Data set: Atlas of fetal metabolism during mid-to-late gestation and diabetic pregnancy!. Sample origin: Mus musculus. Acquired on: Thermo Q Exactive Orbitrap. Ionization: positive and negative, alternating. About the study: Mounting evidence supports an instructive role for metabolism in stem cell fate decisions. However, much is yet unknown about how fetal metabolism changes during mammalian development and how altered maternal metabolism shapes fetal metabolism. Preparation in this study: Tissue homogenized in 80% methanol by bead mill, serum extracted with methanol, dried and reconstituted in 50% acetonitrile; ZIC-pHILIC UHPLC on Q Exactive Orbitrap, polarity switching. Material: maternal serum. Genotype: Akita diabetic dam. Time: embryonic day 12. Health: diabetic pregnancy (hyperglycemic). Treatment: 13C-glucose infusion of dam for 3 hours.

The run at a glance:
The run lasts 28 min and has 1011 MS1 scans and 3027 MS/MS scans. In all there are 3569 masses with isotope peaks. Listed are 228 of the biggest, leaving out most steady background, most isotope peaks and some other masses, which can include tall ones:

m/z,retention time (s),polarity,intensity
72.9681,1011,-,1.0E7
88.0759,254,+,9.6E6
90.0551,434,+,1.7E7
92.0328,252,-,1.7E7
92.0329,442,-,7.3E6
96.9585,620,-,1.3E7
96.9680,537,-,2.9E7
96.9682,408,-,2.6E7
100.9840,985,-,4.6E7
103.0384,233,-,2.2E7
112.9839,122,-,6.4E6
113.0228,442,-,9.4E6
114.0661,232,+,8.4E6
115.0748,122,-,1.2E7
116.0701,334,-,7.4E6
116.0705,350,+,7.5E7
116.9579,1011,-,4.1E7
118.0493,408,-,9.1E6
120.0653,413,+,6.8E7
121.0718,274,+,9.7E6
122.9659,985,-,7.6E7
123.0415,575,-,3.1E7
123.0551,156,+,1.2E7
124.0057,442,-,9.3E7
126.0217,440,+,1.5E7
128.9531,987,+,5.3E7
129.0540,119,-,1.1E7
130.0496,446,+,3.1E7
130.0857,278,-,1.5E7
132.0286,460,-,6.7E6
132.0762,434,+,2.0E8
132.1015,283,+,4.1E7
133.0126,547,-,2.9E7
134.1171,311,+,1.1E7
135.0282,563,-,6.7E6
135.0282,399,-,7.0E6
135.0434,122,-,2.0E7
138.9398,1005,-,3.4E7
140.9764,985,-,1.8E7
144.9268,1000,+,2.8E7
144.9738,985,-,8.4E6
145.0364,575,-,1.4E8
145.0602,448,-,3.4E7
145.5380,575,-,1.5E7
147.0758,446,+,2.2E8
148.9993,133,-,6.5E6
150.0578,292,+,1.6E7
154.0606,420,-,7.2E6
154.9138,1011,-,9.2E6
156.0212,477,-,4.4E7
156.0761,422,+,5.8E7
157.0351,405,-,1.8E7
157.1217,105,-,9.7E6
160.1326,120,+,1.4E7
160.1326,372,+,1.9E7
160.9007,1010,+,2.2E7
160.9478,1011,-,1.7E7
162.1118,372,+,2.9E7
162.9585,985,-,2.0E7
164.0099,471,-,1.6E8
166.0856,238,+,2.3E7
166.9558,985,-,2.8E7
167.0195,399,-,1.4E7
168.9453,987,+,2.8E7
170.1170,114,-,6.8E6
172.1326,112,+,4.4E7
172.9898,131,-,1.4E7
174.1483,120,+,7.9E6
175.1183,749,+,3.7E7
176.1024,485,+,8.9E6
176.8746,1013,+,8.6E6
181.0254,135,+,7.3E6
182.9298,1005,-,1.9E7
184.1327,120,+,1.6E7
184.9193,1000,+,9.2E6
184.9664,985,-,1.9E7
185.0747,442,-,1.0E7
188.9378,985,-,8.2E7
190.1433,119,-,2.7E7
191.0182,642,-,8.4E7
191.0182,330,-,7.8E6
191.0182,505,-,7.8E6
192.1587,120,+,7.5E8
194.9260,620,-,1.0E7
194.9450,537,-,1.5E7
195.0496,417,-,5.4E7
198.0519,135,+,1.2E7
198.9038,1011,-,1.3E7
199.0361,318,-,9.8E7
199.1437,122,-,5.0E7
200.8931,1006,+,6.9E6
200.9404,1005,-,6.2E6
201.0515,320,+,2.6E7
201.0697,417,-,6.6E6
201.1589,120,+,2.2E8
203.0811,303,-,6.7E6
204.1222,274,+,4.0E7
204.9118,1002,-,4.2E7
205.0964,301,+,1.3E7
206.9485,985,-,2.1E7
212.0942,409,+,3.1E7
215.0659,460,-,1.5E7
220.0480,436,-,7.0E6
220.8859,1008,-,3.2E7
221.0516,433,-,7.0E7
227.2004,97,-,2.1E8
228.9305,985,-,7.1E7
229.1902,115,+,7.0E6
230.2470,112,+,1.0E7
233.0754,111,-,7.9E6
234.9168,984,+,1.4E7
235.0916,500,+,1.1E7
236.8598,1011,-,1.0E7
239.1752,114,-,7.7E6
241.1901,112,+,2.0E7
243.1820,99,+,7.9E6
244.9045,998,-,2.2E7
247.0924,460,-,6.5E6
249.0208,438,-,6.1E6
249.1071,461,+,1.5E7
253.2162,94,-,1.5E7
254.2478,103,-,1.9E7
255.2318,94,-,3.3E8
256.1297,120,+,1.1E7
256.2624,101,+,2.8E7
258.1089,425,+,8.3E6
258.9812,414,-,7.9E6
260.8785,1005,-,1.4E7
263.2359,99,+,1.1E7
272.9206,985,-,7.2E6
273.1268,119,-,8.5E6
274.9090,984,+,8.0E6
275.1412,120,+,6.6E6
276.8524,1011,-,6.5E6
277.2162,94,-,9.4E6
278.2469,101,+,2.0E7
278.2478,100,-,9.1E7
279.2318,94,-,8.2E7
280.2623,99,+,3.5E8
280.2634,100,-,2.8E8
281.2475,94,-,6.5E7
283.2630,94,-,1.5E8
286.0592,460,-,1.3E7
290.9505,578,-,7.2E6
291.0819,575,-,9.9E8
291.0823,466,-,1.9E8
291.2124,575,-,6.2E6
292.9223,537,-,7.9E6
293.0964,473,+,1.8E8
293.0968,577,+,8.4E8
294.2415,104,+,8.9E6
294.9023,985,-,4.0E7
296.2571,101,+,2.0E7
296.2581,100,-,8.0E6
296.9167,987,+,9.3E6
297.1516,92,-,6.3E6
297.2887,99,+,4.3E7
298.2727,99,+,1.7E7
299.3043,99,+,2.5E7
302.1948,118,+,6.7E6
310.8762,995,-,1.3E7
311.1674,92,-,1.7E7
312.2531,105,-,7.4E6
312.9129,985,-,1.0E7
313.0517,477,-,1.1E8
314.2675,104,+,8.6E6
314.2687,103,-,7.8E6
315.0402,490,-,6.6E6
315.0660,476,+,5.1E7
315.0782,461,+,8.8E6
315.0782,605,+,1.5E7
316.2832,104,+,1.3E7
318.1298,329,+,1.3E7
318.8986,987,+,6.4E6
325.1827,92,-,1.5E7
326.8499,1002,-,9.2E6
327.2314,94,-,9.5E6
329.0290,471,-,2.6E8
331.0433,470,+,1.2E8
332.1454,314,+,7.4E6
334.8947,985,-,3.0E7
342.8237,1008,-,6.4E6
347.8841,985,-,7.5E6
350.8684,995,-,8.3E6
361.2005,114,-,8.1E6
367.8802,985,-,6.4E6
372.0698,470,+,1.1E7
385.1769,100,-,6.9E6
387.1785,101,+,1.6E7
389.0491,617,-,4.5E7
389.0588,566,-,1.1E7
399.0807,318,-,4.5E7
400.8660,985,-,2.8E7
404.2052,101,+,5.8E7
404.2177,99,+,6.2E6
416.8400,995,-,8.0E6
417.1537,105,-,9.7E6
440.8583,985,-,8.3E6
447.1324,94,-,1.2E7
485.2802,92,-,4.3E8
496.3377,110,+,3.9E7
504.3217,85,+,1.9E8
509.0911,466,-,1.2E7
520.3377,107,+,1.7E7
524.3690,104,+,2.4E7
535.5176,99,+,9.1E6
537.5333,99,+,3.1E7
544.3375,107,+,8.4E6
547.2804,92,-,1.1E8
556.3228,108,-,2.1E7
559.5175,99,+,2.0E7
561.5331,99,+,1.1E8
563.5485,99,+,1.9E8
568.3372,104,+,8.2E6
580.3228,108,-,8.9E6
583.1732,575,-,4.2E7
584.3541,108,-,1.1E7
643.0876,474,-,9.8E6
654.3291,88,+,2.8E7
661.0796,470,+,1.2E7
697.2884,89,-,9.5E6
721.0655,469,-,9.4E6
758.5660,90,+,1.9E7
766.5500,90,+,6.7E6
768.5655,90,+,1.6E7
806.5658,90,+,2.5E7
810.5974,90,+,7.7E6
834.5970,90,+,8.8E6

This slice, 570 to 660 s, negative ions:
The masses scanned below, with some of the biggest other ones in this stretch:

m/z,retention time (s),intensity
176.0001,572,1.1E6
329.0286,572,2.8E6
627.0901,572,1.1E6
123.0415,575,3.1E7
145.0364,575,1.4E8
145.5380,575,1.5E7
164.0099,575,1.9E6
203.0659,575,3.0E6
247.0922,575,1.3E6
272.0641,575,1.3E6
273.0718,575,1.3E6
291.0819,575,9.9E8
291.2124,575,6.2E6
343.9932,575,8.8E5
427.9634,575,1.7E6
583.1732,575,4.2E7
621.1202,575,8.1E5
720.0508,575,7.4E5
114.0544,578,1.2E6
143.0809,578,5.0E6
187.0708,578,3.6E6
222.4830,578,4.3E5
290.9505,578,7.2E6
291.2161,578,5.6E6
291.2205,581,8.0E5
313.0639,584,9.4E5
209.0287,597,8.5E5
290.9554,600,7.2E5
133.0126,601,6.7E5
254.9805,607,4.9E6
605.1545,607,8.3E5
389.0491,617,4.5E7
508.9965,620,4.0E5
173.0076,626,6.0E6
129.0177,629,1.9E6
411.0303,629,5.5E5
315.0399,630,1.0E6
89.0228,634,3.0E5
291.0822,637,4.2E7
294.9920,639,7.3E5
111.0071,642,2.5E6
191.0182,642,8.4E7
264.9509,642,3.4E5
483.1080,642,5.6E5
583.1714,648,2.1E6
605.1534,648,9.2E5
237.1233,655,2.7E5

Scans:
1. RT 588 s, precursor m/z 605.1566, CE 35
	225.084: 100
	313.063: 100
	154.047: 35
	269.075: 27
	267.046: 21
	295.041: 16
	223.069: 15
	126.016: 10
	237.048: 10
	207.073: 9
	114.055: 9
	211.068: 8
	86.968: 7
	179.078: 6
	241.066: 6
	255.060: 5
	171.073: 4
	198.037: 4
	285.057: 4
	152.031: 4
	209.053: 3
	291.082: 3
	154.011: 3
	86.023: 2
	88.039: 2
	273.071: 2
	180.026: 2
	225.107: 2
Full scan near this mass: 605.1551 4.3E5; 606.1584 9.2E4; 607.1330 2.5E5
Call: Ion formula probably C20H30N4NaO16-. This ion alone may not settle the call. Confidence 0.67.
Peaks:
255.060 = C8H12N2NaO6-
211.068 = C4H11N4O6-
207.073 = C5H11N4O5-
179.078 = C4H11N4O4-

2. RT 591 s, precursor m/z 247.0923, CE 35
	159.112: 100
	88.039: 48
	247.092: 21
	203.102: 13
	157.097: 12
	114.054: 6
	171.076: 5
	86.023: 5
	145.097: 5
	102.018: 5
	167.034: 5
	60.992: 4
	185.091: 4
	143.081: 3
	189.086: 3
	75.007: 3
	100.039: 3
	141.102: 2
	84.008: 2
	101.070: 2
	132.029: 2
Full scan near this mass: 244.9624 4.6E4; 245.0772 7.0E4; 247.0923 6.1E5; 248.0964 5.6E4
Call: Ion formula C9H15N2O6-; adduct and structure open.

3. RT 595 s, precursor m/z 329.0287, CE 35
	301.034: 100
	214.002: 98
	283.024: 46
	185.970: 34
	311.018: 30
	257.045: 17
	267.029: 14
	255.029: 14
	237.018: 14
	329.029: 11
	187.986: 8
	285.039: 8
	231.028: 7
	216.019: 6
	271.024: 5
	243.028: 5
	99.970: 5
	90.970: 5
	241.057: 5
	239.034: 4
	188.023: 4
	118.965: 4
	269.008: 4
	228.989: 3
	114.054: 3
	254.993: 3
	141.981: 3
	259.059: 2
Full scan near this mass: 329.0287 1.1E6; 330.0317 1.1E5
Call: Ion formula probably C16H9O8-. The call may need more than this one scan. Confidence 0.74.
Peaks:
329.029 = C16H9O8- (precursor)
301.034 = C15H9O7-
285.039 = C15H9O6-
257.045 = C14H9O5-

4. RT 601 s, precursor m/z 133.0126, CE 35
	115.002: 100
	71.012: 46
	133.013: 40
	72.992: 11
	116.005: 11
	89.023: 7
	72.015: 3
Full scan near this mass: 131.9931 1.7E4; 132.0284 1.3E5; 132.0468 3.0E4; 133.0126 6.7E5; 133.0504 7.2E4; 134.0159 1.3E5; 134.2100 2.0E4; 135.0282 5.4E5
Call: Precursor loses H2O to 115.002, C2H4O2 to 72.992.

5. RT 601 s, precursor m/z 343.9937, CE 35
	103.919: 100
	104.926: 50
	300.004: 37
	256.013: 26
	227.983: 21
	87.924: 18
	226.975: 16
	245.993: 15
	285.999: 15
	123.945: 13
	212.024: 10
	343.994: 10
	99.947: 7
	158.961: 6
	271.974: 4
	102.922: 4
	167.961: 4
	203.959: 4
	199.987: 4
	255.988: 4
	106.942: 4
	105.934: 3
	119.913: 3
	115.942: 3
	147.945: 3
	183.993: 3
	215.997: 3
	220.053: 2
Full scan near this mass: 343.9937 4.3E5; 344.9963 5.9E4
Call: Likely inorganic or metal-containing ion. Confidence 0.80.

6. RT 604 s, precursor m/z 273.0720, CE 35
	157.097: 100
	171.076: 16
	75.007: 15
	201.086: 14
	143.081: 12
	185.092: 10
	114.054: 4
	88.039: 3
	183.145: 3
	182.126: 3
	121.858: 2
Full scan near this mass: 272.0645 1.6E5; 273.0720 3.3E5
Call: Ion formula probably C10H13N2O7-. This ion alone may not settle the call. Some main peaks are unassigned, so the spectrum may be mixed.

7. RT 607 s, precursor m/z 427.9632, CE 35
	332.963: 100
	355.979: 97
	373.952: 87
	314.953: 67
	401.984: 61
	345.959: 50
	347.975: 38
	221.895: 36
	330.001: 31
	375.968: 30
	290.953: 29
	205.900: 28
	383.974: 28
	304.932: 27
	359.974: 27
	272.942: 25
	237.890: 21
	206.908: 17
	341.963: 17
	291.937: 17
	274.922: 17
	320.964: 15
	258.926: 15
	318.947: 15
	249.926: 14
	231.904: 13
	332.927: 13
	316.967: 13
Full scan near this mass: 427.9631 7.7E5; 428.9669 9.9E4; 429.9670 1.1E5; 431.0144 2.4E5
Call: Likely inorganic or metal-containing ion. Confidence 0.80.

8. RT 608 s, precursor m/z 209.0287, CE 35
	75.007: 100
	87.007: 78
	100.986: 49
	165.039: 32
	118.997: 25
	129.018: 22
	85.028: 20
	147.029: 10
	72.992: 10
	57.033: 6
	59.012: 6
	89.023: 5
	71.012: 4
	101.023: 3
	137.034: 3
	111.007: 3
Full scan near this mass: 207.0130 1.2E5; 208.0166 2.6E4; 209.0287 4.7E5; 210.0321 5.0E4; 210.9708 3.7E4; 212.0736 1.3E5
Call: Ion C6H9O8-, likely [M-H]- of C6H10O8; structure open. Some main peaks are unassigned, so the spectrum may be mixed.

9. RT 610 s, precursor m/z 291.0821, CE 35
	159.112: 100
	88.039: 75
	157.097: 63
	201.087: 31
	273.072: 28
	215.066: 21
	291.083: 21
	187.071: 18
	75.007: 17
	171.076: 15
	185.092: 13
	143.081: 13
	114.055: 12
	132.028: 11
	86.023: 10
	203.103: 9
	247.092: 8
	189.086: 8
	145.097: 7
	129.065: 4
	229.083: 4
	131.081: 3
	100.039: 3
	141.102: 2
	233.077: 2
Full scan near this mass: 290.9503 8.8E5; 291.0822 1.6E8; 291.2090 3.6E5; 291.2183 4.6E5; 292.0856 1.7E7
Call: Best structure, with high confidence: EDTA, O=C(O)CN(CCN(CC(=O)O)CC(=O)O)CC(=O)O (C10H16N2O8, [M-H]-).

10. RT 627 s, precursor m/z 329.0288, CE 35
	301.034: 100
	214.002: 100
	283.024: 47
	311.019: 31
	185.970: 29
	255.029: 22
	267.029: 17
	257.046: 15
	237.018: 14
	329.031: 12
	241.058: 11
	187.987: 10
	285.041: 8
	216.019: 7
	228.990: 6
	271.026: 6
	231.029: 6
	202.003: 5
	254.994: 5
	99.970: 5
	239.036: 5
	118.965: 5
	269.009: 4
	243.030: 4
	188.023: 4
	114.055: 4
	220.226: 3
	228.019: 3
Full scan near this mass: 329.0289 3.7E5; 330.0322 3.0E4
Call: Ion formula probably C16H9O8-. The call may need more than this one scan. Confidence 0.75.
Peaks:
329.031 = C16H9O8- (precursor)
301.034 = C15H9O7-
285.041 = C15H9O6-
257.046 = C14H9O5-
243.030 = C13H7O5-
231.029 = C12H7O5-

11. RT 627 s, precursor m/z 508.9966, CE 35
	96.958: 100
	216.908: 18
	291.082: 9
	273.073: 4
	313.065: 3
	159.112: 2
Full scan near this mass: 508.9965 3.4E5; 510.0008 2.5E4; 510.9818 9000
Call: Likely inorganic or metal-containing ion. Confidence 0.80.

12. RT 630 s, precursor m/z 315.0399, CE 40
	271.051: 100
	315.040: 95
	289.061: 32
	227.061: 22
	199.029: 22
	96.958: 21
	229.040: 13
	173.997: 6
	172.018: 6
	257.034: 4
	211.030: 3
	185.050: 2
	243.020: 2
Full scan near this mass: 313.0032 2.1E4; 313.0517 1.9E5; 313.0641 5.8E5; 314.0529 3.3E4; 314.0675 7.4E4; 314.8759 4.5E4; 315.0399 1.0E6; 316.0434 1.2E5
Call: Precursor loses CO2 to 271.051, C3H2O3 to 229.040.

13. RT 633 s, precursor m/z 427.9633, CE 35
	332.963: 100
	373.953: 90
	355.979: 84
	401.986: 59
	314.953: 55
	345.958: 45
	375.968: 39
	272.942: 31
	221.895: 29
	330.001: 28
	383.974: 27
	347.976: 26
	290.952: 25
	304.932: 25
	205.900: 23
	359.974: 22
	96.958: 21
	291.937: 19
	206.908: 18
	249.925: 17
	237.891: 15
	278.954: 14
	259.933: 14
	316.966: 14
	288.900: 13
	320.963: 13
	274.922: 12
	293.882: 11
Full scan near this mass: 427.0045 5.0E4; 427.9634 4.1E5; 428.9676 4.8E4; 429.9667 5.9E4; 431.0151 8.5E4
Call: Likely inorganic or metal-containing ion. Confidence 0.80.

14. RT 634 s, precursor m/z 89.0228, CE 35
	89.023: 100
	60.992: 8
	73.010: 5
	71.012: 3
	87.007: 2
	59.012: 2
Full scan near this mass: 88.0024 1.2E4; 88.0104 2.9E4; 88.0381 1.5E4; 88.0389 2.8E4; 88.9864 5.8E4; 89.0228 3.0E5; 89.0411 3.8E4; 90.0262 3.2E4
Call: Precursor loses H2O to 71.012, C2H4 to 60.992, CH2O to 59.012.

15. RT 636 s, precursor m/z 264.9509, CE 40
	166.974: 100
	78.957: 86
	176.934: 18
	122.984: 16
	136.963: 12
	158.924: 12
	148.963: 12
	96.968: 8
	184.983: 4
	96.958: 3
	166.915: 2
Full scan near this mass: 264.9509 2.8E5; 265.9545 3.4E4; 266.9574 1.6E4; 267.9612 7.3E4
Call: [M-H]- of C3H8O10P2; best candidate, uncertain: 2,3-Bisphosphoglyceric acid, O=C(O)C(COP(=O)(O)O)OP(=O)(O)O. Some main peaks are unassigned, so the spectrum may be mixed.

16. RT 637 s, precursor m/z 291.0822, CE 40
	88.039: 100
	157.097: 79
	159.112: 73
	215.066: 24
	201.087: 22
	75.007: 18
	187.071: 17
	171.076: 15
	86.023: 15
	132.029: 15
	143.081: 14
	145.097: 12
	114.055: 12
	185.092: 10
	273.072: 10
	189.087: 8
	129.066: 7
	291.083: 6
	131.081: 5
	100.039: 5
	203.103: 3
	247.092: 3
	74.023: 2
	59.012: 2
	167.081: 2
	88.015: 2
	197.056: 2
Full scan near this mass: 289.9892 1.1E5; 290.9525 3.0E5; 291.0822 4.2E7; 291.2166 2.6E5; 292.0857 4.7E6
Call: Best structure, with high confidence: EDTA, O=C(O)CN(CCN(CC(=O)O)CC(=O)O)CC(=O)O (C10H16N2O8, [M-H]-).

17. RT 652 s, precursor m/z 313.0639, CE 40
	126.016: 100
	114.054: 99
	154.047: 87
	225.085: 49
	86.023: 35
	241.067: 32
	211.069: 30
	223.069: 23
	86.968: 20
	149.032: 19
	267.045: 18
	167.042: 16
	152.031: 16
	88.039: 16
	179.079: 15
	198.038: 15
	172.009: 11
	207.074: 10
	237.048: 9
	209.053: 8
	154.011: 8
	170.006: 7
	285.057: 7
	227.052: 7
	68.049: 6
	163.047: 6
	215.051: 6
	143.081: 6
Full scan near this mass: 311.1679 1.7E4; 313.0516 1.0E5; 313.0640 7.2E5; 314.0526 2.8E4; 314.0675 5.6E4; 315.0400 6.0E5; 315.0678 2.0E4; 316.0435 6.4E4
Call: Ion formula C10H14N2NaO8-; adduct and structure open. This ion alone may not settle the call. Confidence 0.98.
Peaks:
241.067 = C6H13N2O8-
237.048 = C8H10N2NaO5-
227.052 = C5H11N2O8-
225.085 = C8H14N2NaO4-
223.069 = C8H12N2NaO4-
215.051 = C4H11N2O8-
211.069 = C7H12N2NaO4-
209.053 = C7H10N2NaO4-
207.074 = C8H12N2NaO3-
198.038 = C6H9NNaO5-
179.079 = C7H12N2NaO2-
172.009 = C2H6NO8-
114.054 = C3H9NNaO2-
86.023 = CH5NNaO2-
68.049 = C2H7NNa-

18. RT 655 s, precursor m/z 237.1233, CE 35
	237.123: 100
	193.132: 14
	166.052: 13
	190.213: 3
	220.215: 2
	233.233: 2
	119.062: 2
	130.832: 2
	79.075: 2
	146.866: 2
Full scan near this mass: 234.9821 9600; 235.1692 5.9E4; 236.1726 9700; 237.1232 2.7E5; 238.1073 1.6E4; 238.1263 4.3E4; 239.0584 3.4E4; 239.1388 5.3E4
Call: Ion formula probably C12H17N2O3-. A better scan would help confirm this.

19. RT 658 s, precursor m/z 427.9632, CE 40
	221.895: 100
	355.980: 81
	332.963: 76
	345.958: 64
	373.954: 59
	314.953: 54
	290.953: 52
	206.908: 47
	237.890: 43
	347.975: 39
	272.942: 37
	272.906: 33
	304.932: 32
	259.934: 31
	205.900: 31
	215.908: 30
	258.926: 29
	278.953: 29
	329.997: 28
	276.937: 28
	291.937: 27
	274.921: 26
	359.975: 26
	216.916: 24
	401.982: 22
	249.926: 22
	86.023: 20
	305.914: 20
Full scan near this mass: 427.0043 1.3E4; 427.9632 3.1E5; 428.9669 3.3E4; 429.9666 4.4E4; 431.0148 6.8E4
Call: Likely inorganic or metal-containing ion. Confidence 0.80.

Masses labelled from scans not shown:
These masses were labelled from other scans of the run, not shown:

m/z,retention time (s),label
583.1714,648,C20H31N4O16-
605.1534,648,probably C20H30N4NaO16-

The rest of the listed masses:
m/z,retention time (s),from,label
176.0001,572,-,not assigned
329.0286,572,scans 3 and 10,tentatively C16H9O8-
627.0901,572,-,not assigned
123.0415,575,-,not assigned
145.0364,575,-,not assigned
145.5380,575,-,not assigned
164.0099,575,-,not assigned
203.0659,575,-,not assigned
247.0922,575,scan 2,probably C9H15N2O6-
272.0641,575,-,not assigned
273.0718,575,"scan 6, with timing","probably [M-H-H2O]- of the molecule that gives 291.0819 (likely EDTA), usually a lab contaminant"
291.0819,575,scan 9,"likely EDTA, C10H16N2O8 [M-H]-, usually a lab contaminant"
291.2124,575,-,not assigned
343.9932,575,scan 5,probably an inorganic or metal-containing ion
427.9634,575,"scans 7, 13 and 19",probably an inorganic or metal-containing ion
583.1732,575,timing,"probably [2M-H]- of the molecule that gives 291.0819 (likely EDTA), usually a lab contaminant"
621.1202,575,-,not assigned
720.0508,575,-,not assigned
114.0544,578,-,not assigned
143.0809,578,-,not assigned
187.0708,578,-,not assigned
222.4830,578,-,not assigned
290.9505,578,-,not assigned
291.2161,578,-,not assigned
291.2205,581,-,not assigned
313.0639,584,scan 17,probably C10H14N2NaO8-
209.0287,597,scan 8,probably C6H10O8 [M-H]- (the spectrum may be mixed)
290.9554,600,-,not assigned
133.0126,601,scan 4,not assigned
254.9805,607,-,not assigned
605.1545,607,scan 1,tentatively C20H30N4NaO16-
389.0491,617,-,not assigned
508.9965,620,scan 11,probably an inorganic or metal-containing ion
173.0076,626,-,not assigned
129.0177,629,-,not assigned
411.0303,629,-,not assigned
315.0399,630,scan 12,not assigned
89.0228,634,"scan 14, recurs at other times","not assigned (perhaps background, or a peak's tail)"
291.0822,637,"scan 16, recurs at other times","likely EDTA, C10H16N2O8 [M-H]-, usually a lab contaminant (perhaps background, or a peak's tail)"
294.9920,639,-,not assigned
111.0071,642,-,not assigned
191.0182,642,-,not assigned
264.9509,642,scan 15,"tentatively 2,3-Bisphosphoglyceric acid, C3H8O10P2 [M-H]- (the spectrum may be mixed)"
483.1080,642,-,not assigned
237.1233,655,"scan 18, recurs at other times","tentatively C12H17N2O3- (perhaps background, or a peak's tail)"

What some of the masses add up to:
- At 575 s, 3 masses probably come from one molecule, likely EDTA (C10H16N2O8), usually a lab contaminant: 291.0819 [M-H]-, 273.0718 [M-H-H2O]- and 583.1732 [2M-H]-.